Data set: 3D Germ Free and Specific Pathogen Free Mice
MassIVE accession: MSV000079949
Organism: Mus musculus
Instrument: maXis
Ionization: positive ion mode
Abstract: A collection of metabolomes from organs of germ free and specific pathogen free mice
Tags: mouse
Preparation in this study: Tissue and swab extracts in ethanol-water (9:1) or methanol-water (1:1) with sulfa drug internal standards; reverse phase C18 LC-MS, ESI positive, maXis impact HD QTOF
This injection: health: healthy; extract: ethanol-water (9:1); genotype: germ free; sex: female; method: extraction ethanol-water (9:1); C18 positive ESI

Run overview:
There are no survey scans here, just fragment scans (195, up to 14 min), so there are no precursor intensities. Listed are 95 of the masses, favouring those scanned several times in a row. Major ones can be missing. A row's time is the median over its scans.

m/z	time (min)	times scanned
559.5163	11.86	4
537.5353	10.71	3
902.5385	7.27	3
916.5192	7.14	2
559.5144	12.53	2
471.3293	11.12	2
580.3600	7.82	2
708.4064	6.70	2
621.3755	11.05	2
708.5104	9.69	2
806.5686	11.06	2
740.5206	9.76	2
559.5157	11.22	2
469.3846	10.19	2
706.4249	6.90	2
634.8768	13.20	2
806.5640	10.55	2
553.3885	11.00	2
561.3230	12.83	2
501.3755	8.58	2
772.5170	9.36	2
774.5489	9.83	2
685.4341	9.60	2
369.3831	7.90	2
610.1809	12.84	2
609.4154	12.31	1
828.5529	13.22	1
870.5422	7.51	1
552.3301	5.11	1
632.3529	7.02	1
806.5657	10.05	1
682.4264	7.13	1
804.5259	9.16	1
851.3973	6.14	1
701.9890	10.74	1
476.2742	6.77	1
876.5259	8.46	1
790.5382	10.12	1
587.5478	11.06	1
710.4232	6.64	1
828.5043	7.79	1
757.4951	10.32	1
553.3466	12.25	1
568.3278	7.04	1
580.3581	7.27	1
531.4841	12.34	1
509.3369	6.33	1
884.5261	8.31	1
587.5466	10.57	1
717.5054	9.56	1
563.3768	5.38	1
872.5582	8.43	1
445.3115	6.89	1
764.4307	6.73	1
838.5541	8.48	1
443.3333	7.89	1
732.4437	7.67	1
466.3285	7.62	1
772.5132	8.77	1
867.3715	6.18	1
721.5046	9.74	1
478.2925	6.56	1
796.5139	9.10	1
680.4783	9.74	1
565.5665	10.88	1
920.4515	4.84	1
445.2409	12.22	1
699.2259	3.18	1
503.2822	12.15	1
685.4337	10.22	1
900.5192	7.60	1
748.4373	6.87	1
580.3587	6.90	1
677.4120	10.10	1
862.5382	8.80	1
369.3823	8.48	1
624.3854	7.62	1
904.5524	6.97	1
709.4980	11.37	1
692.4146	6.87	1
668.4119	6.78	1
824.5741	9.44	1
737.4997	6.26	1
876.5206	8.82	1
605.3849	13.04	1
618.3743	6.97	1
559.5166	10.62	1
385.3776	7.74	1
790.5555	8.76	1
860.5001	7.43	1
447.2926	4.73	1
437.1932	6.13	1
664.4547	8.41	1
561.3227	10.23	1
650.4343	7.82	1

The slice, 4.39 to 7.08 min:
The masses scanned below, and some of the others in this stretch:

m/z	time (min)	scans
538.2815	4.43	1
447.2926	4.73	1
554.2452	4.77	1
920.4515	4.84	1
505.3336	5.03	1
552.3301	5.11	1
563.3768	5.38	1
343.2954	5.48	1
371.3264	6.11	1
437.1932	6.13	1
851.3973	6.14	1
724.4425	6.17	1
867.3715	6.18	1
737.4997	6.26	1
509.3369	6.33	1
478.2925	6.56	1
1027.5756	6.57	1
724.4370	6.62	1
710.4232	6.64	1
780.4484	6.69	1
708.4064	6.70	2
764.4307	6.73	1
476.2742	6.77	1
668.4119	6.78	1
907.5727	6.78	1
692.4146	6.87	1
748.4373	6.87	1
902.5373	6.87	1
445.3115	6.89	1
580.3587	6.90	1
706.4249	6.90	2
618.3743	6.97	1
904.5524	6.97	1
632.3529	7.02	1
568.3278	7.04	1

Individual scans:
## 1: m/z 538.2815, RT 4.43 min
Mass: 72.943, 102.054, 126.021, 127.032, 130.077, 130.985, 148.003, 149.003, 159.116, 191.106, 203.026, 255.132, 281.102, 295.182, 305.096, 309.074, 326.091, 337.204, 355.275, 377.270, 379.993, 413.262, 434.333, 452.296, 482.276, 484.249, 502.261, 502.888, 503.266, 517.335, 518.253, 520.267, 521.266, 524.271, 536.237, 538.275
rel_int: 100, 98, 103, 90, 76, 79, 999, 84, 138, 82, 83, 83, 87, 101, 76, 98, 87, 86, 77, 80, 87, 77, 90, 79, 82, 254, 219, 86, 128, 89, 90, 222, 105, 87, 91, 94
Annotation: Losses from the precursor: 2 H2O to 502.261, 3 H2O to 484.249. Assigned product ions: 520.267 C26H43NNaO6S+, 159.116 C12H15+. Ion C26H45NNaO7S+, likely [M+Na]+ of C26H45NO7S; structure open. Confidence 0.77. Likely class: Steroids and steroid derivatives.

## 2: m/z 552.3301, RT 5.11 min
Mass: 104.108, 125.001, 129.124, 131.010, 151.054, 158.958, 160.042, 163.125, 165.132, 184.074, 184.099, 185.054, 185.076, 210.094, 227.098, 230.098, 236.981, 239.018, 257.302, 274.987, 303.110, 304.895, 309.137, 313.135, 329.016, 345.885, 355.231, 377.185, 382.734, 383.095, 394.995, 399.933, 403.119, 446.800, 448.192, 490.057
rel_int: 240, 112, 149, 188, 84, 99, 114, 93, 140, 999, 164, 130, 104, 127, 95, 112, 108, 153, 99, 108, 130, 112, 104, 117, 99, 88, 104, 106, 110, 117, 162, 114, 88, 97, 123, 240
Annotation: Assigned product ions: 230.098 C17H12N+, 151.054 C12H7+, 131.010 CH8O5P+, 104.108 C5H14NO+. Ion formula probably C26H51NO9P+.

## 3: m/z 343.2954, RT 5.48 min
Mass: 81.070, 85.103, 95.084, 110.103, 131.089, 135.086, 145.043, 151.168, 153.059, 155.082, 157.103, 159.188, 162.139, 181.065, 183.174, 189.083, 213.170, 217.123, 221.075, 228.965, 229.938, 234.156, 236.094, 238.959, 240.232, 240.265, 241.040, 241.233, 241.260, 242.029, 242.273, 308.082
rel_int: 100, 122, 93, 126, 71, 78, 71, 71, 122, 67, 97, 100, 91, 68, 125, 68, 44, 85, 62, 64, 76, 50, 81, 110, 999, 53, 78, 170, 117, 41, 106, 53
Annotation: The ion is C19H39N2O3+. Confidence 0.99. Likely class: Carboxylic acids and derivatives.

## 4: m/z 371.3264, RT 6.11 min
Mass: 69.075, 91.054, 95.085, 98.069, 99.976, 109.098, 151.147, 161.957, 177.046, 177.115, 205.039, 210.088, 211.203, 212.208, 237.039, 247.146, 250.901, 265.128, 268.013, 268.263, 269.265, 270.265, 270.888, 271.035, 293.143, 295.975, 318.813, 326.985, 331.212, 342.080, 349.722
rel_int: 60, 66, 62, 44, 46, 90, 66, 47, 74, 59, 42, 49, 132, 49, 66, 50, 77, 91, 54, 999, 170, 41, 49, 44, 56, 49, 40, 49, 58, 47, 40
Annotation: Assigned product ions: 268.263 C17H34NO+, 95.085 C7H11+, 91.054 C7H7+. The ion is C21H43N2O3+. Confidence 0.99.

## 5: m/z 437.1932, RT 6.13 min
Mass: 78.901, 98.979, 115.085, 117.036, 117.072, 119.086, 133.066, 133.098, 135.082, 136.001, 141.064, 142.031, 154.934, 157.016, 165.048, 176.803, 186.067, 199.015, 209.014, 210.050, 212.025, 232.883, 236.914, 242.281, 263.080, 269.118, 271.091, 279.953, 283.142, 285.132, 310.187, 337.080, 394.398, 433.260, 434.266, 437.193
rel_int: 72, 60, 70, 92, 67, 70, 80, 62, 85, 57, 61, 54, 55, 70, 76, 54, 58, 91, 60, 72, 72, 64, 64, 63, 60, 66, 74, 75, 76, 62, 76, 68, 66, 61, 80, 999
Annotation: Ion formula probably C24H30NaO6+. This scan alone may not settle the call.

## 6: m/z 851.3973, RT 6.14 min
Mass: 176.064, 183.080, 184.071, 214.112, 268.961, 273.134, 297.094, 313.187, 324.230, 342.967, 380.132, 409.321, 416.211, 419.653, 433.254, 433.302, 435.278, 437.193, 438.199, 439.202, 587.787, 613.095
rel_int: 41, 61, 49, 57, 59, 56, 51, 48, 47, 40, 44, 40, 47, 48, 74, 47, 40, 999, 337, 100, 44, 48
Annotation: Ion formula probably C48H60NaO12+. This scan alone may not settle the call. Confidence 0.71.

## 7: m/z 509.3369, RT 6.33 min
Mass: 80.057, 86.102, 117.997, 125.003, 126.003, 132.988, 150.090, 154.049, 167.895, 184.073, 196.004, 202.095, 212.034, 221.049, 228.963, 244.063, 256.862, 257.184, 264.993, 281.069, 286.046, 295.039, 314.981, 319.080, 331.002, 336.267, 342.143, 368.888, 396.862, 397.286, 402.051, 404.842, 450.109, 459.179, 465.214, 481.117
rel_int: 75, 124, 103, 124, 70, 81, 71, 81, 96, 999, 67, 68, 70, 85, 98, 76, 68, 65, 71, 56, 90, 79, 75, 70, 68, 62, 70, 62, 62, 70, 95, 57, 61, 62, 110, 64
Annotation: Ion formula probably C24H50N2O7P+. This scan alone may not settle the call. Confidence 0.72.
Ranked candidates for C24H49N2O7P [M+H]+:
  CCCCCCCCCCCCCCCC(=O)NC(COP(=O)([O-])OCC[N+](C)(C)C)C(=O)O: 0.24
  other: 0.76

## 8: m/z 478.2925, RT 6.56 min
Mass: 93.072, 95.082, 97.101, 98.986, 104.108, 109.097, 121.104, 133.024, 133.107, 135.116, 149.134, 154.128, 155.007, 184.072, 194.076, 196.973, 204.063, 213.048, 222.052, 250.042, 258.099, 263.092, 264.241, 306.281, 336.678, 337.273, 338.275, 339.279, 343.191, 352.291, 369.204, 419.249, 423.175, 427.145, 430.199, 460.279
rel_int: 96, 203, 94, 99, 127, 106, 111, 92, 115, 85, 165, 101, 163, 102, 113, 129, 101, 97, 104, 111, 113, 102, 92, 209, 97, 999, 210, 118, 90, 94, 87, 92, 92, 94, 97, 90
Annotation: Losses from the precursor: C2H8NO4P to 337.273. Fragments: 337.273 C21H37O3+, 222.052 C7H13NO5P+, 204.063 C4H15NO6P+, 97.101 C7H13+. The ion is C23H45NO7P+.

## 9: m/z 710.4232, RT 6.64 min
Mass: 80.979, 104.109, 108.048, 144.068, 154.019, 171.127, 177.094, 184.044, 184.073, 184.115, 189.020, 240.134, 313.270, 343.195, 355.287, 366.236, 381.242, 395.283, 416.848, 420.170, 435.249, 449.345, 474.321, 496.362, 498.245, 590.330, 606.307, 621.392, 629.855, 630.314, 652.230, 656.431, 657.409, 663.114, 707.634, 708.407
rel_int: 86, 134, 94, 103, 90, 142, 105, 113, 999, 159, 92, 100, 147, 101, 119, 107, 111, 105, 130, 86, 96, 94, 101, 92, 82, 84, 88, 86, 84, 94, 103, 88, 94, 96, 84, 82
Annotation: Fragments: 474.321 C21H49NO8P+, 449.345 C24H49O7+, 435.249 C21H40O7P+, 343.195 C14H31O9+. Ion formula probably C34H65NO12P+. Confidence 0.57.

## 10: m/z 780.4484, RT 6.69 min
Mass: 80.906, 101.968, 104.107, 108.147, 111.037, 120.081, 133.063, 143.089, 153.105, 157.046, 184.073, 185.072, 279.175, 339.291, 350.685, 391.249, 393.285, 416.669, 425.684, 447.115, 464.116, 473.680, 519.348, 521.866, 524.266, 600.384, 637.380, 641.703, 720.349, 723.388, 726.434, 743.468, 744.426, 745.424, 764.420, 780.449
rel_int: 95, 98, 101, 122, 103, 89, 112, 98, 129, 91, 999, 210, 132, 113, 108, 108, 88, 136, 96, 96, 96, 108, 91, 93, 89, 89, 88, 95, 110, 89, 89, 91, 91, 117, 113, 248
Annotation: Low-mass fragments fit 120.081 C8H10N+, 104.107 C5H14NO+.

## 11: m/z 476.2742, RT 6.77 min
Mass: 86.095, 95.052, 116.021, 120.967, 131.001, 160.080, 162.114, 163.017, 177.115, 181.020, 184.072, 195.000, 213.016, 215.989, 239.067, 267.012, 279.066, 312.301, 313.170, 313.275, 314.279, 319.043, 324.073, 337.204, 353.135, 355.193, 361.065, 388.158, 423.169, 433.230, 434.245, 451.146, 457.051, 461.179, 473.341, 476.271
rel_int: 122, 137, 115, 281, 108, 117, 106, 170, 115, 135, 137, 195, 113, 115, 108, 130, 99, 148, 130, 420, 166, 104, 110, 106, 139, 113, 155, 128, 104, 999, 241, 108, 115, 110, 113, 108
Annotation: Fragment formulas: 433.230 C19H39NaO7P+, 313.275 C19H37O3+. Likely the lipid LPE 16:0 (C21H44NO7P, [M+Na]+).

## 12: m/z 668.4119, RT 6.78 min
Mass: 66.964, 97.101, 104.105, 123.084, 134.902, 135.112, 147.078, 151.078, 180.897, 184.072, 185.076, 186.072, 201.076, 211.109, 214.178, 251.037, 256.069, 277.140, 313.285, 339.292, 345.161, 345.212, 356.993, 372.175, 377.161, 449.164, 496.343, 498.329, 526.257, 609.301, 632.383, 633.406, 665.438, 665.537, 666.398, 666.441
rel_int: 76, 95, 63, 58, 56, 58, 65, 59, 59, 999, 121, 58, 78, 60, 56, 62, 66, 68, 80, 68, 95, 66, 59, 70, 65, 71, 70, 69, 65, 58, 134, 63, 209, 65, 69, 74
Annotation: Low-mass fragments fit 135.112 C5H15N2O2+, 97.101 C7H13+.

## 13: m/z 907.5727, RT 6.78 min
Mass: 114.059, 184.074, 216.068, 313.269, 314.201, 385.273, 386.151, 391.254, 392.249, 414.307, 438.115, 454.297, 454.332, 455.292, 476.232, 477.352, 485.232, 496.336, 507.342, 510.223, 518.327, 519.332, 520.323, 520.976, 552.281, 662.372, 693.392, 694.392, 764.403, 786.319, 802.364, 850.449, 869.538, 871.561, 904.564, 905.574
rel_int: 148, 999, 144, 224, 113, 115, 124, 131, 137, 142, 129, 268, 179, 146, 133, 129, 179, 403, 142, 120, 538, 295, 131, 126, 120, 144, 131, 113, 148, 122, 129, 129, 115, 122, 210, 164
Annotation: Appears at about the same time as scan 11, and the two masses fit one molecule, C21H44NO7P, as [M+Na]+ there and [2M+H]+ here. So this ion is probably C42H89N2O14P2+.

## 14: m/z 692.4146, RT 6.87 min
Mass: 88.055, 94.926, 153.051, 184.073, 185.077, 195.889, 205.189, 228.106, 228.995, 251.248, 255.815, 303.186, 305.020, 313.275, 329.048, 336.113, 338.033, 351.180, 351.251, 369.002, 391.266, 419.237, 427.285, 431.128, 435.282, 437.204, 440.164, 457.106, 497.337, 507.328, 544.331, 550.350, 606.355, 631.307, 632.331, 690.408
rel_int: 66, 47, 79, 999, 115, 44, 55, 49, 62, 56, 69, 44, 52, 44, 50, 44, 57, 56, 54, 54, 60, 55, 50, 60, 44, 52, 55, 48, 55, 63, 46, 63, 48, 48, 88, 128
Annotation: Tentatively the lipid PC 26:3;O3 (C34H62NO11P, [M+H]+). This scan alone may not settle the call. Confidence 0.67.

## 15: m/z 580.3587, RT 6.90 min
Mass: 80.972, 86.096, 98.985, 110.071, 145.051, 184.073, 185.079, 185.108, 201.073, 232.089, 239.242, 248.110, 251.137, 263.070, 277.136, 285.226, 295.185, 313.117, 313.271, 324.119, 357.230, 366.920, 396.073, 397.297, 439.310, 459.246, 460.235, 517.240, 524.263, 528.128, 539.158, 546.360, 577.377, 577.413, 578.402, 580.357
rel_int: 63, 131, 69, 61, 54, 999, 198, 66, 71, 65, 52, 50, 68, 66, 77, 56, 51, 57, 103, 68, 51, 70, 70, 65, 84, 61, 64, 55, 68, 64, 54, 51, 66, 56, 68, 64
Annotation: Peaks explained: 397.297 C23H41O5+, 324.119 C12H23NO7P+, 98.985 H4O4P+, 86.096 C5H12N+. Ion formula probably C28H55NO9P+. Confidence 0.68. Likely class: Glycerophospholipids.

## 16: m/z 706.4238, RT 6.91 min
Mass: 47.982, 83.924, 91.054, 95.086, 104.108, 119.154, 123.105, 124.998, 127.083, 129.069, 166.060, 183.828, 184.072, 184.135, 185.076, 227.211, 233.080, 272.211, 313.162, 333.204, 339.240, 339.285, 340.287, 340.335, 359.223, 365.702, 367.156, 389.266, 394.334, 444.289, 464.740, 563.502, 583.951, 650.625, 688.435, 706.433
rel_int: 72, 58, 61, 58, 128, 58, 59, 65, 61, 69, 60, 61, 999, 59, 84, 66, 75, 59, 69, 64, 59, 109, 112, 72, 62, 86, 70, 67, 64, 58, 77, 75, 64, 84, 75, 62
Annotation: Low-mass fragments fit 129.069 C10H9+, 104.108 C5H14NO+, 95.086 C7H11+, 91.054 C7H7+.

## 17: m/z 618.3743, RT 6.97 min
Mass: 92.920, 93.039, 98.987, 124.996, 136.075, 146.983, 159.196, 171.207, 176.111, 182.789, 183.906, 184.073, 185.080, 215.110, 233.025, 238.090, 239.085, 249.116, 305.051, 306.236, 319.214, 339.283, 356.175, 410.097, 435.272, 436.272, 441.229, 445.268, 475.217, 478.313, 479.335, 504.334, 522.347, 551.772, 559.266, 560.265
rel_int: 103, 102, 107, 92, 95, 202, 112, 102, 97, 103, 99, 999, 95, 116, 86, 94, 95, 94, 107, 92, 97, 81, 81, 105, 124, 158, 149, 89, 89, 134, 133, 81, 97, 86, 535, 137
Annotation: Assigned ions: 479.335 C28H47O6+, 435.272 C25H39O6+. Ion formula probably C31H57NO9P+.

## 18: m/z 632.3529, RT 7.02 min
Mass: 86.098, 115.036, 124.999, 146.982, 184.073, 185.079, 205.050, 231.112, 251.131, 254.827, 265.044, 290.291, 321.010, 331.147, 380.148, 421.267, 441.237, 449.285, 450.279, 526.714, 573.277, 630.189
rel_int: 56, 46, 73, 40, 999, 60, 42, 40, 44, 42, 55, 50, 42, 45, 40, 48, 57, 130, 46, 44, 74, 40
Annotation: Assigned product ions: 573.277 C26H47NaO10P+, 449.285 C24H42NaO6+, 441.237 C21H39NaO6P+, 265.044 C7H15NaO7P+. Ion formula probably C29H56NNaO10P+. Confidence 0.57.

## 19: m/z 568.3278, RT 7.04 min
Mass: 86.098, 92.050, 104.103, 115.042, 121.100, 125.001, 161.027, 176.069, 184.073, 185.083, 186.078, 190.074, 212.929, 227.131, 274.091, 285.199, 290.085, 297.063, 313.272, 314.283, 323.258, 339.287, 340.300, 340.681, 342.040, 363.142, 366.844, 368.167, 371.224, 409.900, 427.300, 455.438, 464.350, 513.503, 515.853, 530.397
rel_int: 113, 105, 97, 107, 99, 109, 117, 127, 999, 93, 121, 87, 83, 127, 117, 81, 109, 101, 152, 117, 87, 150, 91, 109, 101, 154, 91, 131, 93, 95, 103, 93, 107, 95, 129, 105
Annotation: Low-mass fragments fit 121.100 C9H13+, 92.050 C6H6N+.

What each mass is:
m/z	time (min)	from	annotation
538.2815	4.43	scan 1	probably C26H45NO7S [M+Na]+
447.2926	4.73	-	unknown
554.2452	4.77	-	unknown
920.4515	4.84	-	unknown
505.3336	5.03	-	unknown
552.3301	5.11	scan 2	tentatively C26H51NO9P+
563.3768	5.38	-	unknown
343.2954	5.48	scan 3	C19H39N2O3+
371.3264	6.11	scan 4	C21H43N2O3+
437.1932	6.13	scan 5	tentatively C24H30NaO6+
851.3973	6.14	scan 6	tentatively C48H60NaO12+
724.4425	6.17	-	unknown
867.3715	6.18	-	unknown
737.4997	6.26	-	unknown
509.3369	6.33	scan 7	tentatively C24H50N2O7P+
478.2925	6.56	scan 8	probably C23H45NO7P+
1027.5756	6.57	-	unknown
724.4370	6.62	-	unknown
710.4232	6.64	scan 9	tentatively C34H65NO12P+
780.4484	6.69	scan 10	unknown
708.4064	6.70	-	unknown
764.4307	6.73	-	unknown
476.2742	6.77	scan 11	likely LPE 16:0, C21H44NO7P [M+Na]+
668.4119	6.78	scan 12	unknown
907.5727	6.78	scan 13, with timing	probably [2M+H]+ of the molecule that gives 476.2742 (likely LPE 16:0)
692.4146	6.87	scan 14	tentatively PC 26:3;O3, C34H62NO11P [M+H]+
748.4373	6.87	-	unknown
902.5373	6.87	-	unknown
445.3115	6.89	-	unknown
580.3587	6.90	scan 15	tentatively C28H55NO9P+
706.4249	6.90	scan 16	unknown
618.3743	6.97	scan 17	tentatively C31H57NO9P+
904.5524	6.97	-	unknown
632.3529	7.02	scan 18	tentatively C29H56NNaO10P+
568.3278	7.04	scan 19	unknown

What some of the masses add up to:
- At 6.77 min, 2 masses probably come from one molecule, likely LPE 16:0 (C21H44NO7P): 476.2742 [M+Na]+ and 907.5727 [2M+H]+.